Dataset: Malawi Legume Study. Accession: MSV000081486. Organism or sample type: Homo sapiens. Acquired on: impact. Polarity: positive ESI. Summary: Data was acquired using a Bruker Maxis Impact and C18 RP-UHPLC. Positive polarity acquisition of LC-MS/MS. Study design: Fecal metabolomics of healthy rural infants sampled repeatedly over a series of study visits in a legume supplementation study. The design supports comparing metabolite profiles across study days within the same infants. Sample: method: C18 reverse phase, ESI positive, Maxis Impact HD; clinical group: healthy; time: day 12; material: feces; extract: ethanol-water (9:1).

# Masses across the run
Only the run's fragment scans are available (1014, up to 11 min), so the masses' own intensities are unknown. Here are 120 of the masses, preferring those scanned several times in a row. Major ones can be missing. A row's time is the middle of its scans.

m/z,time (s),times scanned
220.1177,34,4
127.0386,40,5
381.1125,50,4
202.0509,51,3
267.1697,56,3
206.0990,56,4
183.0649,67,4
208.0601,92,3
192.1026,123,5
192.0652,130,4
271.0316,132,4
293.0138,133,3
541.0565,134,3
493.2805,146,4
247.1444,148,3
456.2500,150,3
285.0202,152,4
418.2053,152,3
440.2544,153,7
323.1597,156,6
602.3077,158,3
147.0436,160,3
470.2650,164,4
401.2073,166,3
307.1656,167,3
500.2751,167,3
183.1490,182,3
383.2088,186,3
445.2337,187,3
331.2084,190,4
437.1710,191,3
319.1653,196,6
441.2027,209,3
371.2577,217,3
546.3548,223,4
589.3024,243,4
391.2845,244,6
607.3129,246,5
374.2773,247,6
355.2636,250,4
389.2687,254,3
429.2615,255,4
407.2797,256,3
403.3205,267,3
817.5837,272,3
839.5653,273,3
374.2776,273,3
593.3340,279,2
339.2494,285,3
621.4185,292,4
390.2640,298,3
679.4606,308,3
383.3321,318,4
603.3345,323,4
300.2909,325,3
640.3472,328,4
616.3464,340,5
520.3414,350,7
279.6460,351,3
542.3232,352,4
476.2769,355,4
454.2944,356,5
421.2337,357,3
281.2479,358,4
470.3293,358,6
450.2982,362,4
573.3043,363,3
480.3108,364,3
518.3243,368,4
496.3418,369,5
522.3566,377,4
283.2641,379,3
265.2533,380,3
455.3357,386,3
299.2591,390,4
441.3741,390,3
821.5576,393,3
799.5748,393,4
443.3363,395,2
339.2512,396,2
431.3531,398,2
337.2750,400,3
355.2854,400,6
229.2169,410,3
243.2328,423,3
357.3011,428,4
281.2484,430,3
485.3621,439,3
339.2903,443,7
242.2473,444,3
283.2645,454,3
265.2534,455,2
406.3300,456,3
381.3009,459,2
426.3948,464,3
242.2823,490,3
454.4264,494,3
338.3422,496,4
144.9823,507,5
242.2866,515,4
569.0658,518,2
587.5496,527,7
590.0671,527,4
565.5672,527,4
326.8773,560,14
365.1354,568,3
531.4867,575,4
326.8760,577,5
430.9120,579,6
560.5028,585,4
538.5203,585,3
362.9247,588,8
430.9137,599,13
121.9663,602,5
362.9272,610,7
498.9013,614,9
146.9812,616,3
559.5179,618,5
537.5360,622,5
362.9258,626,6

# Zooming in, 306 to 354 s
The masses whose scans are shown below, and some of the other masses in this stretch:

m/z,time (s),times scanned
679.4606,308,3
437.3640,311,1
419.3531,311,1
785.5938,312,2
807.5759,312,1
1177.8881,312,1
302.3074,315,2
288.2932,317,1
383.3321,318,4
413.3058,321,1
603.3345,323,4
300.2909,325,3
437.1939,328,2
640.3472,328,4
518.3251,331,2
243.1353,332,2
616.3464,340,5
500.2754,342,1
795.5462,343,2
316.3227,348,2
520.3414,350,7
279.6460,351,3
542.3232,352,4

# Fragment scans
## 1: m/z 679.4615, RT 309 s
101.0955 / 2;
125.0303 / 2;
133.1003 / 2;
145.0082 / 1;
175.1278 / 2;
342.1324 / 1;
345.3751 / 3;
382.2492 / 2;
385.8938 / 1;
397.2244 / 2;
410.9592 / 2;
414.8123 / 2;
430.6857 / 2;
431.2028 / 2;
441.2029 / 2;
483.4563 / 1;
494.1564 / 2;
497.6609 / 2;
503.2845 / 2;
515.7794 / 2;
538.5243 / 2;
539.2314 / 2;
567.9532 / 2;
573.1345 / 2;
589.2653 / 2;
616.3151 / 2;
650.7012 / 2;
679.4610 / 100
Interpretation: Tentative composition C33H68NaO12+. Another ion of the same compound would help confirm this.

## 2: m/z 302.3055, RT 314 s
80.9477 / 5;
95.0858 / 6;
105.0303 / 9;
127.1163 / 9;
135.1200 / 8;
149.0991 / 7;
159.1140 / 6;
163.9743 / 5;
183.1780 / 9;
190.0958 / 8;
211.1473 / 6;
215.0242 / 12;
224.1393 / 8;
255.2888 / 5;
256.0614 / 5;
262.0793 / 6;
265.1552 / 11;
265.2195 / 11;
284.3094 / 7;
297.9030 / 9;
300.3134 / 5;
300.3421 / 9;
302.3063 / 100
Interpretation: Tentative composition C18H40NO2+.

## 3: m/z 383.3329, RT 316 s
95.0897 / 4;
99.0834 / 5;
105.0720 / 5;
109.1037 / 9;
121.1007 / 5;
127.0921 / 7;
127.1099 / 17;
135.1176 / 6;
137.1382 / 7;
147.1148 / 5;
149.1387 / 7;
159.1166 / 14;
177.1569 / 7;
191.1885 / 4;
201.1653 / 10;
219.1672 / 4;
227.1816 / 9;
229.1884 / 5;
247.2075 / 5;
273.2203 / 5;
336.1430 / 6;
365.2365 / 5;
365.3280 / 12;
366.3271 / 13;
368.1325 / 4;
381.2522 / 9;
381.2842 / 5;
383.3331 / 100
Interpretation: Ion formula C27H43O+; adduct and structure open. This scan alone may not settle the call.

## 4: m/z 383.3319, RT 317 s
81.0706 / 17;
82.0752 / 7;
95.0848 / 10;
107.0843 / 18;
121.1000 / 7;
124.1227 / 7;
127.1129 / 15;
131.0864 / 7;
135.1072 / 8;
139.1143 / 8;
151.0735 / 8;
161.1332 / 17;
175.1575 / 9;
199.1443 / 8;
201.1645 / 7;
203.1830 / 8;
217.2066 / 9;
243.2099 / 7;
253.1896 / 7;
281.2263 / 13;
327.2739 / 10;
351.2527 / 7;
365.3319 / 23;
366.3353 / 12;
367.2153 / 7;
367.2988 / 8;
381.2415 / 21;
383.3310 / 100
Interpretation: Ion formula C27H43O+; adduct and structure open. This scan alone may not settle the call.

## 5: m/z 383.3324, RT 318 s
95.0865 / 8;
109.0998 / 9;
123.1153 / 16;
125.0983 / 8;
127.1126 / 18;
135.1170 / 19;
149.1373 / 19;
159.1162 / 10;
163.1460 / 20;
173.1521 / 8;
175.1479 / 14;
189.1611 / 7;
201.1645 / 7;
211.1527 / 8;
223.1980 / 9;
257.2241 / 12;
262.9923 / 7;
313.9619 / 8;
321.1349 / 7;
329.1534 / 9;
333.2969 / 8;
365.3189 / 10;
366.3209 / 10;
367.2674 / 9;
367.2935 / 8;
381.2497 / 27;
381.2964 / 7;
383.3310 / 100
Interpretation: Tentative composition C27H43O+. This scan alone may not settle the call.

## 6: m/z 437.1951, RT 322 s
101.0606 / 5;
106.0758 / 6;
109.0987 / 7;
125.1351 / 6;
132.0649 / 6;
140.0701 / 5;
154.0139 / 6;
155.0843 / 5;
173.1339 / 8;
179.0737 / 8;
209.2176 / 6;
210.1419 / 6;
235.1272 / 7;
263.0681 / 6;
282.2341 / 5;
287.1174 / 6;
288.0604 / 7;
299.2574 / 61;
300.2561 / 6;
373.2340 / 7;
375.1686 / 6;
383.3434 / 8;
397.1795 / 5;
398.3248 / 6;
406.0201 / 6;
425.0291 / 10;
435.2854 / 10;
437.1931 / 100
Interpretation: Tentative composition C24H30NaO6+. This scan alone may not settle the call.

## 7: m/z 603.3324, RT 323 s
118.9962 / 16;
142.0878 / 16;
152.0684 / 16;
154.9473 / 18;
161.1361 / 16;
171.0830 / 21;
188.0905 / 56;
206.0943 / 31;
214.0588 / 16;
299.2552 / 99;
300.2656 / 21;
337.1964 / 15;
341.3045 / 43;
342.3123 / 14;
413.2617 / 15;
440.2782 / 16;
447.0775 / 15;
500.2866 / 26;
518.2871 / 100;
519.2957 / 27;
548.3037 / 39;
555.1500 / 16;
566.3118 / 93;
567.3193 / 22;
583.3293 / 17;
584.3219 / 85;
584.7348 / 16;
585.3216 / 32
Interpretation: Losses from the precursor: H2O to 585.3216, HF to 583.3293.

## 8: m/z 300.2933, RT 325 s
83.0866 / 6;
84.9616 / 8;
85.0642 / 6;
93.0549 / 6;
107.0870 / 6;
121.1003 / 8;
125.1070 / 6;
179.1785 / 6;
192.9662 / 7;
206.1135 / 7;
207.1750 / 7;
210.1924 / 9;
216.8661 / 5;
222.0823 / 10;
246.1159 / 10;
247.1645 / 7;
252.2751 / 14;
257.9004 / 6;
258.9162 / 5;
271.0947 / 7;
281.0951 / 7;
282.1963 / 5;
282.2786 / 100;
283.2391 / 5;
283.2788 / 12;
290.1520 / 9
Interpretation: By mass alone: 93.0549 C3H9O3+, 83.0866 C6H11+.

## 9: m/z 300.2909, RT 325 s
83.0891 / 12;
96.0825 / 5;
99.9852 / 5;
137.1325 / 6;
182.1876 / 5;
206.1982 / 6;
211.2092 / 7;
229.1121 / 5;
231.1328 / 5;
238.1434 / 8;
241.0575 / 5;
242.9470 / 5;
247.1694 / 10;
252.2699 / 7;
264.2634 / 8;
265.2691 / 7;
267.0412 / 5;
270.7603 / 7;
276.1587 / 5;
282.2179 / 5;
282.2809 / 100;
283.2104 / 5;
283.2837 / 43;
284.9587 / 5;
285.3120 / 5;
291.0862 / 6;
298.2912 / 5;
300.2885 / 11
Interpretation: Likely formula C18H37NO2 ([M+H]+, ion C18H38NO2+).
Peak formulas, by exact mass: 300.2885 C18H38NO2+ (precursor); 282.2809 C18H36NO+ (loss of H2O); 252.2699 C17H34N+ (loss of CH4O2); 137.1325 C10H17+

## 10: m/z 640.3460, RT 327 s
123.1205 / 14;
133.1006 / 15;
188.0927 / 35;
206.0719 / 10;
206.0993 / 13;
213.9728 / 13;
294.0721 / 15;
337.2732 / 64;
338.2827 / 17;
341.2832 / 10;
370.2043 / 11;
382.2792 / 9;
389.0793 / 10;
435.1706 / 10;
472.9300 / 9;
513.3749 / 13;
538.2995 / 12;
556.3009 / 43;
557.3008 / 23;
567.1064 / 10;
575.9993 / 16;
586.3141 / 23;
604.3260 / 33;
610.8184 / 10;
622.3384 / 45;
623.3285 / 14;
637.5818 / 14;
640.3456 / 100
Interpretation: [M+H]+ of C29H54NO12P; a weak lead is CCCCCC=CCC=CCCCCCCCC(=O)OCC(O)COP(=O)(O)OCCNCC1(O)OCC(O)C(O)C1O or something close to it. Likely class: Glycerophospholipids. This scan alone may not settle the call.
Peak formulas, by exact mass: 640.3456 C29H55NO12P+ (precursor); 622.3384 C29H53NO11P+ (loss of H2O); 604.3260 C29H51NO10P+ (loss of 2 H2O); 586.3141 C29H49NO9P+ (loss of 3 H2O); 382.2792 C18H40NO7+; 341.2832 C24H37O+; 337.2732 C21H37O3+; 294.0721 C10H17NO7P+; 188.0927 C8H14NO4+; 133.1006 C10H13+
Candidates for C29H54NO12P [M+H]+, with the chance of each: 40% CCCCCC=CCC=CCCCCCCCC(=O)OCC(O)COP(=O)(O)OCCNCC1(O)OCC(O)C(O)C1O; 25% CCCCCC=CCC=CCCCCCCCC(=O)OC(CO)COP(=O)(O)OCCNCC1(O)OCC(O)C(O)C1O; 5% Hexosyl LPE 18:2, CCCCCC=CCC=CCCCCCCCC(=O)OC(CO)COP(=O)(O)OCCNC1OC(CO)C(O)C(O)C1O; 30% other

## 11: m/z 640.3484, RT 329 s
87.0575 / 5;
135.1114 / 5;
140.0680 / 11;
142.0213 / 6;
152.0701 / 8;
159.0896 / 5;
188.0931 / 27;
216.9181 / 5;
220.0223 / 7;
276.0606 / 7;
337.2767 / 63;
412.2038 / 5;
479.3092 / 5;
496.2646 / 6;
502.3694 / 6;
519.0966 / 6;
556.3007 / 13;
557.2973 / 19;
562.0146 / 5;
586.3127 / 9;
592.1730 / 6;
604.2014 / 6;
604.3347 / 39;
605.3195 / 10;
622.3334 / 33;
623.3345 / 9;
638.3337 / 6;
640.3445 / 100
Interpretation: Likely formula C29H54NO12P ([M+H]+, ion C29H55NO12P+). Likely class: Glycerophospholipids. This scan alone may not settle the call.
Peak formulas, by exact mass: 640.3445 C29H55NO12P+ (precursor); 622.3334 C29H53NO11P+ (loss of H2O); 586.3127 C29H49NO9P+ (loss of 3 H2O); 496.2646 C22H43NO9P+ (loss of C7H12O3); 220.0223 C3H11NO8P+; 188.0931 C8H14NO4+; 152.0701 C8H10NO2+
Candidates for C29H54NO12P [M+H]+, with the chance of each: 36% CCCCCC=CCC=CCCCCCCCC(=O)OCC(O)COP(=O)(O)OCCNCC1(O)OCC(O)C(O)C1O; 22% CCCCCC=CCC=CCCCCCCCC(=O)OC(CO)COP(=O)(O)OCCNCC1(O)OCC(O)C(O)C1O; 5% Hexosyl LPE 18:2, CCCCCC=CCC=CCCCCCCCC(=O)OC(CO)COP(=O)(O)OCCNC1OC(CO)C(O)C(O)C1O; 37% other

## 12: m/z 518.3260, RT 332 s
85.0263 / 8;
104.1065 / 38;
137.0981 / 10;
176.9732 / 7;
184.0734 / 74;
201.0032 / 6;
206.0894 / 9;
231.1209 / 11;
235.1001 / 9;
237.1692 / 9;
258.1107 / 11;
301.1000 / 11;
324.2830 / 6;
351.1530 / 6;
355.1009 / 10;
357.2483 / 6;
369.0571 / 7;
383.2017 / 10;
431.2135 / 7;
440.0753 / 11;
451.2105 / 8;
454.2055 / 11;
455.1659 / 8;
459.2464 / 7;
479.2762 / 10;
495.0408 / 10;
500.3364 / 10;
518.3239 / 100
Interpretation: A weak lead: LPC 18:3, C26H48NO7P, [M+H]+.

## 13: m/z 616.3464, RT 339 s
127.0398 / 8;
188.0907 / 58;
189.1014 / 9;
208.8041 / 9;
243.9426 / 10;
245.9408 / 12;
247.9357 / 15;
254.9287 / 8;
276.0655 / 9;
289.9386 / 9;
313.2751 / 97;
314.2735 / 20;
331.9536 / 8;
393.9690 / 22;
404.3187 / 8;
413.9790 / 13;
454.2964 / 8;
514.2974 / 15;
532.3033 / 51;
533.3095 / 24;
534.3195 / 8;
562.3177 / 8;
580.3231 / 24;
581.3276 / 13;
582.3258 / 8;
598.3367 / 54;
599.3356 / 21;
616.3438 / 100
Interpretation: Likely formula C27H54NO12P ([M+H]+, ion C27H55NO12P+). Likely class: Glycerophospholipids.
Peak formulas, by exact mass: 616.3438 C27H55NO12P+ (precursor); 598.3367 C27H53NO11P+ (loss of H2O); 580.3231 C27H51NO10P+ (loss of 2 H2O); 562.3177 C27H49NO9P+ (loss of 3 H2O); 534.3195 C26H49NO8P+; 532.3033 C26H47NO8P+; 454.2964 C21H45NO7P+ (loss of C6H10O5); 404.3187 C25H42NO3+; 313.2751 C19H37O3+; 188.0907 C8H14NO4+; 127.0398 C6H7O3+
Candidates for C27H54NO12P [M+H]+, with the chance of each: 33% CCCCCCCCCCCCCCCC(=O)OCC(O)COP(=O)(O)OCCNCC1(O)OCC(O)C(O)C1O; 21% CCCCCCCCCCCCCCCC(=O)OC(CO)COP(=O)(O)OCCNCC1(O)OCC(O)C(O)C1O; 46% other

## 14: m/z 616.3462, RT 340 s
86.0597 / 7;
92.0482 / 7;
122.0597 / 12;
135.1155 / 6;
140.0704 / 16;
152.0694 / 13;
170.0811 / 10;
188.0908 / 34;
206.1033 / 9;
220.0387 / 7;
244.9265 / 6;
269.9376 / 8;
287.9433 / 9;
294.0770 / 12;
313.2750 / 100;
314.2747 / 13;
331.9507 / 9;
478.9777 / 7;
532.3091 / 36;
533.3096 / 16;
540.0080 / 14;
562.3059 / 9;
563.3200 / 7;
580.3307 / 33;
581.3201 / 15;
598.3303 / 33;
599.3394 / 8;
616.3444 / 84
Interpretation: Likely formula C27H54NO12P ([M+H]+, ion C27H55NO12P+). Likely class: Glycerophospholipids.
Peak formulas, by exact mass: 616.3444 C27H55NO12P+ (precursor); 563.3200 C24H52O12P+ (loss of C3H3N); 313.2750 C19H37O3+; 206.1033 C8H16NO5+; 188.0908 C8H14NO4+; 170.0811 C8H12NO3+; 152.0694 C8H10NO2+; 140.0704 C7H10NO2+; 122.0597 C7H8NO+; 86.0597 C4H8NO+
Candidates for C27H54NO12P [M+H]+, with the chance of each: 34% CCCCCCCCCCCCCCCC(=O)OCC(O)COP(=O)(O)OCCNCC1(O)OCC(O)C(O)C1O; 12% CCCCCCCCCCCCCCCC(=O)OC(CO)COP(=O)(O)OCCNCC1(O)OCC(O)C(O)C1O; 54% other

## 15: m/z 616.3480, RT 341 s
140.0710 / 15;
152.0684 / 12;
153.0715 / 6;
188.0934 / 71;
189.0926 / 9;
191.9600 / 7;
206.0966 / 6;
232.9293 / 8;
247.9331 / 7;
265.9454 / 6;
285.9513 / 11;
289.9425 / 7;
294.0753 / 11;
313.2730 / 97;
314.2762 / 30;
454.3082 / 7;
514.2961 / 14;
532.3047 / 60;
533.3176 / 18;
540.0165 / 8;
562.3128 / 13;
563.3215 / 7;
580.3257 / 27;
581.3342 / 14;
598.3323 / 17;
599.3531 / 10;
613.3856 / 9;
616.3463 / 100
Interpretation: Likely formula C27H54NO12P ([M+H]+, ion C27H55NO12P+). Likely class: Glycerophospholipids.
Peak formulas, by exact mass: 616.3463 C27H55NO12P+ (precursor); 598.3323 C27H53NO11P+ (loss of H2O); 580.3257 C27H51NO10P+ (loss of 2 H2O); 563.3215 C24H52O12P+ (loss of C3H3N); 562.3128 C27H49NO9P+ (loss of 3 H2O); 532.3047 C26H47NO8P+; 514.2961 C26H45NO7P+; 454.3082 C25H45NO4P+; 313.2730 C19H37O3+; 206.0966 C15H12N+; 189.0926 C12H13O2+; 188.0934 C8H14NO4+; 140.0710 C7H10NO2+
Candidates for C27H54NO12P [M+H]+, with the chance of each: 34% CCCCCCCCCCCCCCCC(=O)OCC(O)COP(=O)(O)OCCNCC1(O)OCC(O)C(O)C1O; 12% CCCCCCCCCCCCCCCC(=O)OC(CO)COP(=O)(O)OCCNCC1(O)OCC(O)C(O)C1O; 54% other

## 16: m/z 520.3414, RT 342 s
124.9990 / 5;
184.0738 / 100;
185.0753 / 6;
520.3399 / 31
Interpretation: Likely formula C26H50NO7P ([M+H]+, ion C26H51NO7P+).
Peak formulas, by exact mass: 520.3399 C26H51NO7P+ (precursor); 184.0738 C5H15NO4P+; 124.9990 C2H6O4P+

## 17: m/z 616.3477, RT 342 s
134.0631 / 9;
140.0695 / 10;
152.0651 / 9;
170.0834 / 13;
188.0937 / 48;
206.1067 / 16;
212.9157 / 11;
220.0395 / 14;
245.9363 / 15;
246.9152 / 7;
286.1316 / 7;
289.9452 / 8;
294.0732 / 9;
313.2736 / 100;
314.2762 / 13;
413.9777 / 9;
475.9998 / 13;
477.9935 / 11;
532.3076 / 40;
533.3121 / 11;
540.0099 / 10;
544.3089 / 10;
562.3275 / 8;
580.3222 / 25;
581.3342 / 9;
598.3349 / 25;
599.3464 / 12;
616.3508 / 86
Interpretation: Likely formula C27H54NO12P ([M+H]+, ion C27H55NO12P+). Likely class: Glycerophospholipids.
Peak formulas, by exact mass: 616.3508 C27H55NO12P+ (precursor); 598.3349 C27H53NO11P+ (loss of H2O); 580.3222 C27H51NO10P+ (loss of 2 H2O); 313.2736 C19H37O3+; 294.0732 C10H17NO7P+; 140.0695 C7H10NO2+
Candidates for C27H54NO12P [M+H]+, with the chance of each: 33% CCCCCCCCCCCCCCCC(=O)OCC(O)COP(=O)(O)OCCNCC1(O)OCC(O)C(O)C1O; 21% CCCCCCCCCCCCCCCC(=O)OC(CO)COP(=O)(O)OCCNCC1(O)OCC(O)C(O)C1O; 46% other

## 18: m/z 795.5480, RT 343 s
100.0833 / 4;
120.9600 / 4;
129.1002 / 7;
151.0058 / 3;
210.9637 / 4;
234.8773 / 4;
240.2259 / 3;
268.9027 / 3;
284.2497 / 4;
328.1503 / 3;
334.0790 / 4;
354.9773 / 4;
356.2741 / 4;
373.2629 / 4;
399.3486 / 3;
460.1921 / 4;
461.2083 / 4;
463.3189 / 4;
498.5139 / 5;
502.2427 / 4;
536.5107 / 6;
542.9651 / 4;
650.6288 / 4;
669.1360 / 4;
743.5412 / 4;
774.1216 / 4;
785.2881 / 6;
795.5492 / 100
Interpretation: Tentative composition C39H80NaO14+. Another ion of the same compound would help confirm this.

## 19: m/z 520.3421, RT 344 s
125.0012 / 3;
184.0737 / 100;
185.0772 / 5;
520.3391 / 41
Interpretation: Likely the lipid LPC 18:2 (C26H50NO7P, [M+H]+).
Peak formulas, by exact mass: 520.3391 C26H51NO7P+ (precursor); 184.0737 C5H15NO4P+

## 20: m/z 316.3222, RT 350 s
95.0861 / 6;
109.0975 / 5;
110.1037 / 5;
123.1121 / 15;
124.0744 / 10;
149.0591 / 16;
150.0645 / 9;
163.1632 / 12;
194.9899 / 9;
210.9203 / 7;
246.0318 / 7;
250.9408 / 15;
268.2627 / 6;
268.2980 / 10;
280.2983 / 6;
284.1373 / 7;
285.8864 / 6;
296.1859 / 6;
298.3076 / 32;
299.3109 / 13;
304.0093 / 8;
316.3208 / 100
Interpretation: Tentative composition C19H42NO2+.

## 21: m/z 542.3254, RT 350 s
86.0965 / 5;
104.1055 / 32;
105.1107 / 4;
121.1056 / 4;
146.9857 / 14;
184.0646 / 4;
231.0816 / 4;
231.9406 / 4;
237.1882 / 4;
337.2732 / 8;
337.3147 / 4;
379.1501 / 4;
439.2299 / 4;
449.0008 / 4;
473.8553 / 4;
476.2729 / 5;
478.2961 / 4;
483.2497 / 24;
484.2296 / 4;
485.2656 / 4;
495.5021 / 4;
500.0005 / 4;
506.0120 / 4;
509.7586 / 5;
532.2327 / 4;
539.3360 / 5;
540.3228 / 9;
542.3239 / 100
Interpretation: Comes out with scan 19, and the two masses fit one molecule, C26H50NO7P, as [M+H]+ there and [M+Na]+ here. So this ion is probably C26H50NNaO7P+.

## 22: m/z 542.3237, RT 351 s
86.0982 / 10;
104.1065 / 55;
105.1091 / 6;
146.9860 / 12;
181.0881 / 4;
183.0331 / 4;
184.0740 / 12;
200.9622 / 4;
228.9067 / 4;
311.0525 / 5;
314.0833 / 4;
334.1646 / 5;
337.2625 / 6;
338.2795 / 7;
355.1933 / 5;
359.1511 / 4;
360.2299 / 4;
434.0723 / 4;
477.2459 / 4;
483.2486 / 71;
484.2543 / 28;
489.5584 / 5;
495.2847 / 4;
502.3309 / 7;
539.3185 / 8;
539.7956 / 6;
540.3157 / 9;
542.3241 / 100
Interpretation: Elutes with scan 19, and the two masses fit one molecule, C26H50NO7P, as [M+H]+ there and [M+Na]+ here. Likely the lipid LPC 18:2 (C26H50NO7P, [M+Na]+). Another ion of the same compound would help confirm this.
Peak formulas, by exact mass: 542.3241 C26H50NNaO7P+ (precursor); 495.2847 C25H45NaO6P+ (loss of CH5NO); 483.2486 C23H41NaO7P+ (loss of C3H9N); 104.1065 C5H14NO+

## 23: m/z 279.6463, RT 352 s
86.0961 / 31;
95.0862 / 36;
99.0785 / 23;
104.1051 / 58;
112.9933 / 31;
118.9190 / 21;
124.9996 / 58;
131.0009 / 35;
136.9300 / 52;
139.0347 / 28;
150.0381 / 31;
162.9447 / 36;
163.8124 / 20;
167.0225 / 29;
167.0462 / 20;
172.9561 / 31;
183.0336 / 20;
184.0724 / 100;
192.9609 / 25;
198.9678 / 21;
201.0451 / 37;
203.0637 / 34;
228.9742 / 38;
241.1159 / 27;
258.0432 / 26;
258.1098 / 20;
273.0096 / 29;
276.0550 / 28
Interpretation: No confident match or formula.

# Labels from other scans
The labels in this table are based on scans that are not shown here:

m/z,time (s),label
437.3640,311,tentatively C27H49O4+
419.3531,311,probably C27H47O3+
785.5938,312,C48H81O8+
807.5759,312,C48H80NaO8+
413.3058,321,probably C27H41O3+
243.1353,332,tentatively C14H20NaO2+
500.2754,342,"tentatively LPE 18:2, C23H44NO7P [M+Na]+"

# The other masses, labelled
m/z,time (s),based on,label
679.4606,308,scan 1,tentatively C33H68NaO12+
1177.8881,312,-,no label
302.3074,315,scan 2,tentatively C18H40NO2+
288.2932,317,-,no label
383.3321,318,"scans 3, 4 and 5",probably C27H43O+
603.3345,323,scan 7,no label
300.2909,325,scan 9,probably C18H37NO2 [M+H]+
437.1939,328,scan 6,tentatively C24H30NaO6+
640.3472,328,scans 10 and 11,"tentatively CCCCCC=CCC=CCCCCCCCC(=O)OCC(O)COP(=O)(O)OCCNCC1(O)OCC(O)C(O)C1O or an isomer, C29H54NO12P [M+H]+"
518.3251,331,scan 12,"tentatively LPC 18:3, C26H48NO7P [M+H]+"
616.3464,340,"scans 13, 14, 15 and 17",probably C27H54NO12P [M+H]+
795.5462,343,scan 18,tentatively C39H80NaO14+
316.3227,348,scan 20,tentatively C19H42NO2+
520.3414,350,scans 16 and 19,"likely LPC 18:2, C26H50NO7P [M+H]+"
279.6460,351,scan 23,no label
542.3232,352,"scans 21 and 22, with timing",probably [M+Na]+ of the molecule that gives 520.3414 (likely LPC 18:2)

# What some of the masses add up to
- At 350 s, 2 masses probably come from one molecule, likely LPC 18:2 (C26H50NO7P): 520.3414 [M+H]+ and 542.3232 [M+Na]+.